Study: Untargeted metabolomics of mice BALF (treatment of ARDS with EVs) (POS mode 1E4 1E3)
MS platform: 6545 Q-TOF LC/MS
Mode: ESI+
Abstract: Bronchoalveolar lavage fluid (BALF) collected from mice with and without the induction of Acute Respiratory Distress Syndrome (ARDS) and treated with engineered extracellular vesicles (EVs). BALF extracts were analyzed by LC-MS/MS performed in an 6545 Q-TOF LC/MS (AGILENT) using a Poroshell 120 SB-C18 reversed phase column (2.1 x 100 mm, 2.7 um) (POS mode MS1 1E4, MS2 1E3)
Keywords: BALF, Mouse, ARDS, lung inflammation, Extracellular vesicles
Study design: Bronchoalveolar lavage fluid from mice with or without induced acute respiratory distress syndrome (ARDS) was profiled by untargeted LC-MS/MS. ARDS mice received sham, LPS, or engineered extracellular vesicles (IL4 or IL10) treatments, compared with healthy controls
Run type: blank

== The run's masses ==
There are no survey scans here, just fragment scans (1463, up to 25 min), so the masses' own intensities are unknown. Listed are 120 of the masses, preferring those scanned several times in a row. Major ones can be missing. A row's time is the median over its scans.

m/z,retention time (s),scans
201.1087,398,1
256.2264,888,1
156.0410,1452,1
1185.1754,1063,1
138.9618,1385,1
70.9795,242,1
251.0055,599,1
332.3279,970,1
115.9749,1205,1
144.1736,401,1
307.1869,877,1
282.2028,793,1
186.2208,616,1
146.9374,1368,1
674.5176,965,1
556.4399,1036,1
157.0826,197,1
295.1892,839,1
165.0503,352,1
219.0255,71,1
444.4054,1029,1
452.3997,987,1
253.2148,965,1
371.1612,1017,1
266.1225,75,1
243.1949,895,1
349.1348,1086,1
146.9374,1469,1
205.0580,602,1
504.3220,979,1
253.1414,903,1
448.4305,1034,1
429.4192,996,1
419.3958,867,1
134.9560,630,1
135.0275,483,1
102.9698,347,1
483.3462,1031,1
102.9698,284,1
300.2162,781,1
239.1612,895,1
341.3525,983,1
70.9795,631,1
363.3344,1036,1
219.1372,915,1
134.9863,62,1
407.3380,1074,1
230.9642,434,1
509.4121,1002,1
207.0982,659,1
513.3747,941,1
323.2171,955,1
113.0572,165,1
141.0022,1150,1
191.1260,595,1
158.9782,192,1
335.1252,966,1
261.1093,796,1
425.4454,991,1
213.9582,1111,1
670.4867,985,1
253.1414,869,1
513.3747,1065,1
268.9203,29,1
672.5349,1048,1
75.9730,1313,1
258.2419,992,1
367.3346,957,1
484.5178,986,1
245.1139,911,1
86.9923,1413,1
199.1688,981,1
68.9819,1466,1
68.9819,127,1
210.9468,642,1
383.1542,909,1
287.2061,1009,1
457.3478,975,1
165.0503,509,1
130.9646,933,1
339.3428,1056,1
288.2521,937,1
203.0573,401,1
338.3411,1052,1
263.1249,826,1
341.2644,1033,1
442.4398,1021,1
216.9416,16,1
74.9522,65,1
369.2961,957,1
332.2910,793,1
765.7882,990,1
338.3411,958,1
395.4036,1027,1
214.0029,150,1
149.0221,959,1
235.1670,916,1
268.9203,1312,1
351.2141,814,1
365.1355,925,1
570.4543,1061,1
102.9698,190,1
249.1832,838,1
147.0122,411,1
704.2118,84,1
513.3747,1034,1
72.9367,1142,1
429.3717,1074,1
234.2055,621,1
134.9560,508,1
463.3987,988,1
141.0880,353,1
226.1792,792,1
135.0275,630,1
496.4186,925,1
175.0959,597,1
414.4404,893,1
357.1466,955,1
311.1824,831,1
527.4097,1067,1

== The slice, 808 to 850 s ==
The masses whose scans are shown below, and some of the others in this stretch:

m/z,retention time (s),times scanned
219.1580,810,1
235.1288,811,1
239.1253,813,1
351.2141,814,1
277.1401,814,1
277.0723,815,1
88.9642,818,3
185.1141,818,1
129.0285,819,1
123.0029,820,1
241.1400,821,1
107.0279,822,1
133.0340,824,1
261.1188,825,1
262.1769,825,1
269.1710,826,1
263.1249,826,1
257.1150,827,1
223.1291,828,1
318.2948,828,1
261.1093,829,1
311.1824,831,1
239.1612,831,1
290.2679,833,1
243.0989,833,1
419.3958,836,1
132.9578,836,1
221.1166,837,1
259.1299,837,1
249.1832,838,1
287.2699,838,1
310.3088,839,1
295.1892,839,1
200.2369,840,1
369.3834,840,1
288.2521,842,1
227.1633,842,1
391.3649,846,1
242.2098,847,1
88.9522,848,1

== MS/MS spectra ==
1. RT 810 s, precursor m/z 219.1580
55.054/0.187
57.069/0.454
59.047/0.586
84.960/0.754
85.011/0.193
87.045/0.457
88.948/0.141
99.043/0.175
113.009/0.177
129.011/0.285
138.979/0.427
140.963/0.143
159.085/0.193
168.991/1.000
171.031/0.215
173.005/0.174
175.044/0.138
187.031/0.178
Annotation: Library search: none. No confident formula.

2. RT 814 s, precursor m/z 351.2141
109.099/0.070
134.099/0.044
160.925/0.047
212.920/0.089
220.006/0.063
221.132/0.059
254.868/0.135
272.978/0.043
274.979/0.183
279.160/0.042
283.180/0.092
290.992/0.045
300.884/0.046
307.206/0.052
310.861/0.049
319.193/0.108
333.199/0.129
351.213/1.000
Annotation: Ion formula probably C18H32NaO5+. This ion alone may not settle the call.

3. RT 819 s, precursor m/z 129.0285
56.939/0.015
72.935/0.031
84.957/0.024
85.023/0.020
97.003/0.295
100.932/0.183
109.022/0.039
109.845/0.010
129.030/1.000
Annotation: Reads as inorganic or metal-containing ion. This scan alone may not settle the call.

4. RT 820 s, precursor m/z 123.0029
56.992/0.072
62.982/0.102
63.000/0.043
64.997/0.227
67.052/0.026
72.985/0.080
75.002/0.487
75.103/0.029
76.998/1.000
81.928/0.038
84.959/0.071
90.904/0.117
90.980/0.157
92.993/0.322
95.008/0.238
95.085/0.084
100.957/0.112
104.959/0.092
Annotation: Reads as inorganic or metal-containing ion. This scan alone may not settle the call.

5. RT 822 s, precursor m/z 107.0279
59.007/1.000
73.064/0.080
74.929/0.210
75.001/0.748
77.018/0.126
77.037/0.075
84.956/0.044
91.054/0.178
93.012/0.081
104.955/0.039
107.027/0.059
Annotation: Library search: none. No confident formula. Neutral losses: CH2O to 77.018, CH4O to 75.001.

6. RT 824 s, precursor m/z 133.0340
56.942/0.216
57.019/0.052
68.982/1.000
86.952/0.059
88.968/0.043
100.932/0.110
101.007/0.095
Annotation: Likely magnesium adduct ion: MgC3H9O4+.

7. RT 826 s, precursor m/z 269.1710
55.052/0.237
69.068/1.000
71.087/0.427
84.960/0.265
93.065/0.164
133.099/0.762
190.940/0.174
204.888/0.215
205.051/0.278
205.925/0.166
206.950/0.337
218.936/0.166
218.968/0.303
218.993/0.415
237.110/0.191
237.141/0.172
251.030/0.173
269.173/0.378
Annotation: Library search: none. No confident formula.

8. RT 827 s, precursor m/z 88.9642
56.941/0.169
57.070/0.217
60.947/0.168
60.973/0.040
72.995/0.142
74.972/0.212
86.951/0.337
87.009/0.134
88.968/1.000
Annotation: Reads as inorganic or metal-containing ion. This scan alone may not settle the call.

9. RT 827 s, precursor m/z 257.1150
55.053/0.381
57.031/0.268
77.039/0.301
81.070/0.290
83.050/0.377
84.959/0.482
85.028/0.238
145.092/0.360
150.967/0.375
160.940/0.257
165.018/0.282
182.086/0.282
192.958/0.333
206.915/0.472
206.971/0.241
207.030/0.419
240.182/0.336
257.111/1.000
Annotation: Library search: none. No confident formula.

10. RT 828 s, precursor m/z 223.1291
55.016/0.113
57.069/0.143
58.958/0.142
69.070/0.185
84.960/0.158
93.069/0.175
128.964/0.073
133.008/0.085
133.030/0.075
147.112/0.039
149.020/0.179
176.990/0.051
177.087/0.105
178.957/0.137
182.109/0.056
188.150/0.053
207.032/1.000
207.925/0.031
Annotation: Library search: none. No confident formula. Neutral losses: C2H6O to 177.087.

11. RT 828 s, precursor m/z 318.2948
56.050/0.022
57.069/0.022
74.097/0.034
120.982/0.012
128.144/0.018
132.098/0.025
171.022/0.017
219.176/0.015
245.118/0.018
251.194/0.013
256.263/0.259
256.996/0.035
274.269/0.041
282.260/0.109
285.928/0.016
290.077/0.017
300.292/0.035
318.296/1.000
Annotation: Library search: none. No confident formula.

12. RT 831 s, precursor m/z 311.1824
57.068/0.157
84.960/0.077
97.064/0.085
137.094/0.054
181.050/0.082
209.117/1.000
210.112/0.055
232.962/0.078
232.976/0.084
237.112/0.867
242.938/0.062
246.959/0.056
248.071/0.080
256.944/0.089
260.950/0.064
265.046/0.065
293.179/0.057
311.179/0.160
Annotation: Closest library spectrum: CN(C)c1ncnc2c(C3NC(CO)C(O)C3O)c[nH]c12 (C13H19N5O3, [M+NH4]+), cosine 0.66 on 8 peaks; too weak to name it. No confident formula.

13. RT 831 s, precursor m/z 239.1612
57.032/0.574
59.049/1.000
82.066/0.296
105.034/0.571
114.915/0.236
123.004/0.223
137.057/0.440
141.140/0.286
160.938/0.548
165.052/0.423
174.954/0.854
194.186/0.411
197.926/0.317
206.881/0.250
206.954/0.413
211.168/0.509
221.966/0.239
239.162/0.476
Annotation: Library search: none. No confident formula.

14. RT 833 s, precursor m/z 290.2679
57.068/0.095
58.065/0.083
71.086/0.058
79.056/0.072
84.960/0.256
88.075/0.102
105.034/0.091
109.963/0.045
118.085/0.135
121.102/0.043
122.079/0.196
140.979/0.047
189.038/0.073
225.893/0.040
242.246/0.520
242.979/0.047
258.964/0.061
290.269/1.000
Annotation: Ion C16H36NO3+, likely [M+H]+ of C16H35NO3; structure open. Class: Organonitrogen compounds. This scan alone may not settle the call.
Ranked candidates for C16H35NO3 [M+H]+: N,N-bis(2-hydroxyethyl)dodecan-1-amine oxide, CCCCCCCCCCCC[N+]([O-])(CCO)CCO, p=44%; other, p=56%

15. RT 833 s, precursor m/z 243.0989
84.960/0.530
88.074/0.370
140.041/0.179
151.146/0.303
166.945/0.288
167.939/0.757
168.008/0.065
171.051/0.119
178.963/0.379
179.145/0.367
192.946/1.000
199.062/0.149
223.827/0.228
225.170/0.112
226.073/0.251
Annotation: Ion formula probably C13H16NaO3+. This ion alone may not settle the call. Much of the strong signal is not assigned to this ion.

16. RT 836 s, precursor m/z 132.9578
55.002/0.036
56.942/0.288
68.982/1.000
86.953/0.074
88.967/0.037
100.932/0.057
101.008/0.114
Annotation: Reads as inorganic or metal-containing ion.

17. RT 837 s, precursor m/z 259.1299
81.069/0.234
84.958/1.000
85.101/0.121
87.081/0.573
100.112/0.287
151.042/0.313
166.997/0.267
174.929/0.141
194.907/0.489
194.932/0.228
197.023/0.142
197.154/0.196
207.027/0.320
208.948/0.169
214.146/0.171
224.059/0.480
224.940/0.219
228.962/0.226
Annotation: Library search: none. No confident formula.

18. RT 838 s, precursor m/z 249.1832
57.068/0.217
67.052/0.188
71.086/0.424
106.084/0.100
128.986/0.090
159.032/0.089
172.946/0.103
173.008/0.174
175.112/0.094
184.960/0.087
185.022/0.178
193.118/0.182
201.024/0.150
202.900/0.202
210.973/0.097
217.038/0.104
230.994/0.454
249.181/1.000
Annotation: The ion is C14H26NaO2+. This ion alone may not settle the call.

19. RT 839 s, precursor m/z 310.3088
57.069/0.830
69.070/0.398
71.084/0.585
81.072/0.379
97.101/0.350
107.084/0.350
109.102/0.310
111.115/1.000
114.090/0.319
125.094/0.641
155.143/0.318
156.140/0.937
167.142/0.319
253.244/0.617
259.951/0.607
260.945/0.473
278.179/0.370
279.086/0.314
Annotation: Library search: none. No confident formula.

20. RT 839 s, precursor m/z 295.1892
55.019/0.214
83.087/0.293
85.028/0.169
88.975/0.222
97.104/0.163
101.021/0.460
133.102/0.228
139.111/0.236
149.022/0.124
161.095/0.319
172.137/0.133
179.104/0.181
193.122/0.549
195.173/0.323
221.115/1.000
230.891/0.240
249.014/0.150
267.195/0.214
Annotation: Fragments: 221.115 C13H17O3+, 195.173 C13H23O+, 193.122 C12H17O2+, 161.095 C11H13O+. Ion formula probably C17H27O4+.

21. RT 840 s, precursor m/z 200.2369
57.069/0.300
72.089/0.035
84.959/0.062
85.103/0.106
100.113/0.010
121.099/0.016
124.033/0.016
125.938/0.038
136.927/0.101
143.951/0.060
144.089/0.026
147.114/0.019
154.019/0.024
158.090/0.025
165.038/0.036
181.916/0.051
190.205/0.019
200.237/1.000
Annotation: Fragments: 85.103 C6H13+, 57.069 C4H9+. Ion formula probably C13H30N+. Class: Organonitrogen compounds.

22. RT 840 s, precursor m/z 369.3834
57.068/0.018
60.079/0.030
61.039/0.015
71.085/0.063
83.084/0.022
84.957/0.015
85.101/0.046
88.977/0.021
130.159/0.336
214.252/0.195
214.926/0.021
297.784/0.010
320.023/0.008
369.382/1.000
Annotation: Assigned ions: 214.252 C14H32N+, 130.159 C8H20N+. Tentatively 1-octyl-3-tetradecylurea, CCCCCCCCCCCCCCNC(=O)NCCCCCCCC or a related isomer (C23H48N2O, [M+H]+). Class: Organic carbonic acids and derivatives.
Ranked candidates for C23H48N2O [M+H]+: 1-octyl-3-tetradecylurea, CCCCCCCCCCCCCCNC(=O)NCCCCCCCC, p=45%; other, p=55%

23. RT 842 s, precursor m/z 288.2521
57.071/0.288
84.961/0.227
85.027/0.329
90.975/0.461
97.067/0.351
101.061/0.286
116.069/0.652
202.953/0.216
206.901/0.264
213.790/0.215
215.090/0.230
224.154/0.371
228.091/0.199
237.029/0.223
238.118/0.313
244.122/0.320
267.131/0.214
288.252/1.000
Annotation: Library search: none. No confident formula.

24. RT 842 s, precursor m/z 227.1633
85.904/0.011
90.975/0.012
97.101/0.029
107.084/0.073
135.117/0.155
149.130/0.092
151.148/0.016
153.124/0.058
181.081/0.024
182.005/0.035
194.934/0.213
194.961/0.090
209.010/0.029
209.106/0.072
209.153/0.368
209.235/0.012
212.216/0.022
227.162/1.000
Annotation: Ion C13H23O3+, likely [M+H]+ of C13H22O3; structure open. This scan alone may not settle the call.
Ranked candidates for C13H22O3 [M+H]+: Methyl dihydrojasmonate, CCCCCC1C(=O)CCC1CC(=O)OC, p=31%; C=CCCC1(O)CCC(C(=O)OC)C1(C)C, p=5%; other, p=64%

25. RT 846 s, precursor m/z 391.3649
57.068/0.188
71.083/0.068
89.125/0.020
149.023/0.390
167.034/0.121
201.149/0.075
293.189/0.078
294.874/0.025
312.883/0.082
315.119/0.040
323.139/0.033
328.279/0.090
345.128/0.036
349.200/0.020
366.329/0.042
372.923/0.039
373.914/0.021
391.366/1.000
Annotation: Ion formula probably C23H48N2NaO+. This ion alone may not settle the call.

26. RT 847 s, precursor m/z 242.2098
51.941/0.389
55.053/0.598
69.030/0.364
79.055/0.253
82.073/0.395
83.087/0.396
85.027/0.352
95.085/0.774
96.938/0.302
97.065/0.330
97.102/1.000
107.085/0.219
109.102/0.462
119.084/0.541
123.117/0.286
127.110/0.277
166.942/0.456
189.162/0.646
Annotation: The ion is C14H28NO2+. This scan alone may not settle the call.

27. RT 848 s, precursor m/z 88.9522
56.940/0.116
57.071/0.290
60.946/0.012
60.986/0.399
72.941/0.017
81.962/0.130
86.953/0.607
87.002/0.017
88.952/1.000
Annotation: Reads as inorganic or metal-containing ion.

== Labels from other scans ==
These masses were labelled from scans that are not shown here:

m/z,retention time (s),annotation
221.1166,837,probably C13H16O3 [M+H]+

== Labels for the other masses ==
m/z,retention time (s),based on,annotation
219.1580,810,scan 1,unlabelled
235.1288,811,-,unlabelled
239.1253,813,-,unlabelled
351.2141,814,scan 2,tentatively C18H32NaO5+
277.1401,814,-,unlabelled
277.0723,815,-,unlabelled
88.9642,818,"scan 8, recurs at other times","probably an inorganic or metal-containing ion (perhaps background, or a peak's tail)"
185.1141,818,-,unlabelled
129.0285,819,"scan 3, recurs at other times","probably an inorganic or metal-containing ion (perhaps background, or a peak's tail)"
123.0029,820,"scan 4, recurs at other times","probably an inorganic or metal-containing ion (perhaps background, or a peak's tail)"
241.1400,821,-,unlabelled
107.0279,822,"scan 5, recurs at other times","unlabelled (perhaps background, or a peak's tail)"
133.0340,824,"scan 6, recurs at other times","probably a magnesium adduct ion (perhaps background, or a peak's tail)"
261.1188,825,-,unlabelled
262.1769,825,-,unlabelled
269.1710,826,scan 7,unlabelled
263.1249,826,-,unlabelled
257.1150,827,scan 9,unlabelled
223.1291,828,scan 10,unlabelled
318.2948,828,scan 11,unlabelled
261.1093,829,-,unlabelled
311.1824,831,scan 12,unlabelled
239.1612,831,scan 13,unlabelled
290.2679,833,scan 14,probably C16H35NO3 [M+H]+
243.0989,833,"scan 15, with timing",probably [M+Na]+ of the molecule that gives 221.1166 (C13H16O3)
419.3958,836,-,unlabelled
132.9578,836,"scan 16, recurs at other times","probably an inorganic or metal-containing ion (perhaps background, or a peak's tail)"
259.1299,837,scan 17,unlabelled
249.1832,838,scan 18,probably C14H26NaO2+
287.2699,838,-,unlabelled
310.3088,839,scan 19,unlabelled
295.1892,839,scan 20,tentatively C17H27O4+
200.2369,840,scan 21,tentatively C13H30N+
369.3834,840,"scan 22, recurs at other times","tentatively 1-octyl-3-tetradecylurea or an isomer, C23H48N2O [M+H]+, usually a lab contaminant (perhaps background, or a peak's tail)"
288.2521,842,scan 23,unlabelled
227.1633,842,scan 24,probably C13H22O3 [M+H]+
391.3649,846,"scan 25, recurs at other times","tentatively C23H48N2NaO+ (perhaps background, or a peak's tail)"
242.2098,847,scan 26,probably C14H28NO2+
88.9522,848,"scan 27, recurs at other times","probably an inorganic or metal-containing ion (perhaps background, or a peak's tail)"

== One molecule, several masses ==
- At 837 s, 2 masses probably come from one molecule, C13H16O3: 221.1166 [M+H]+ and 243.0989 [M+Na]+.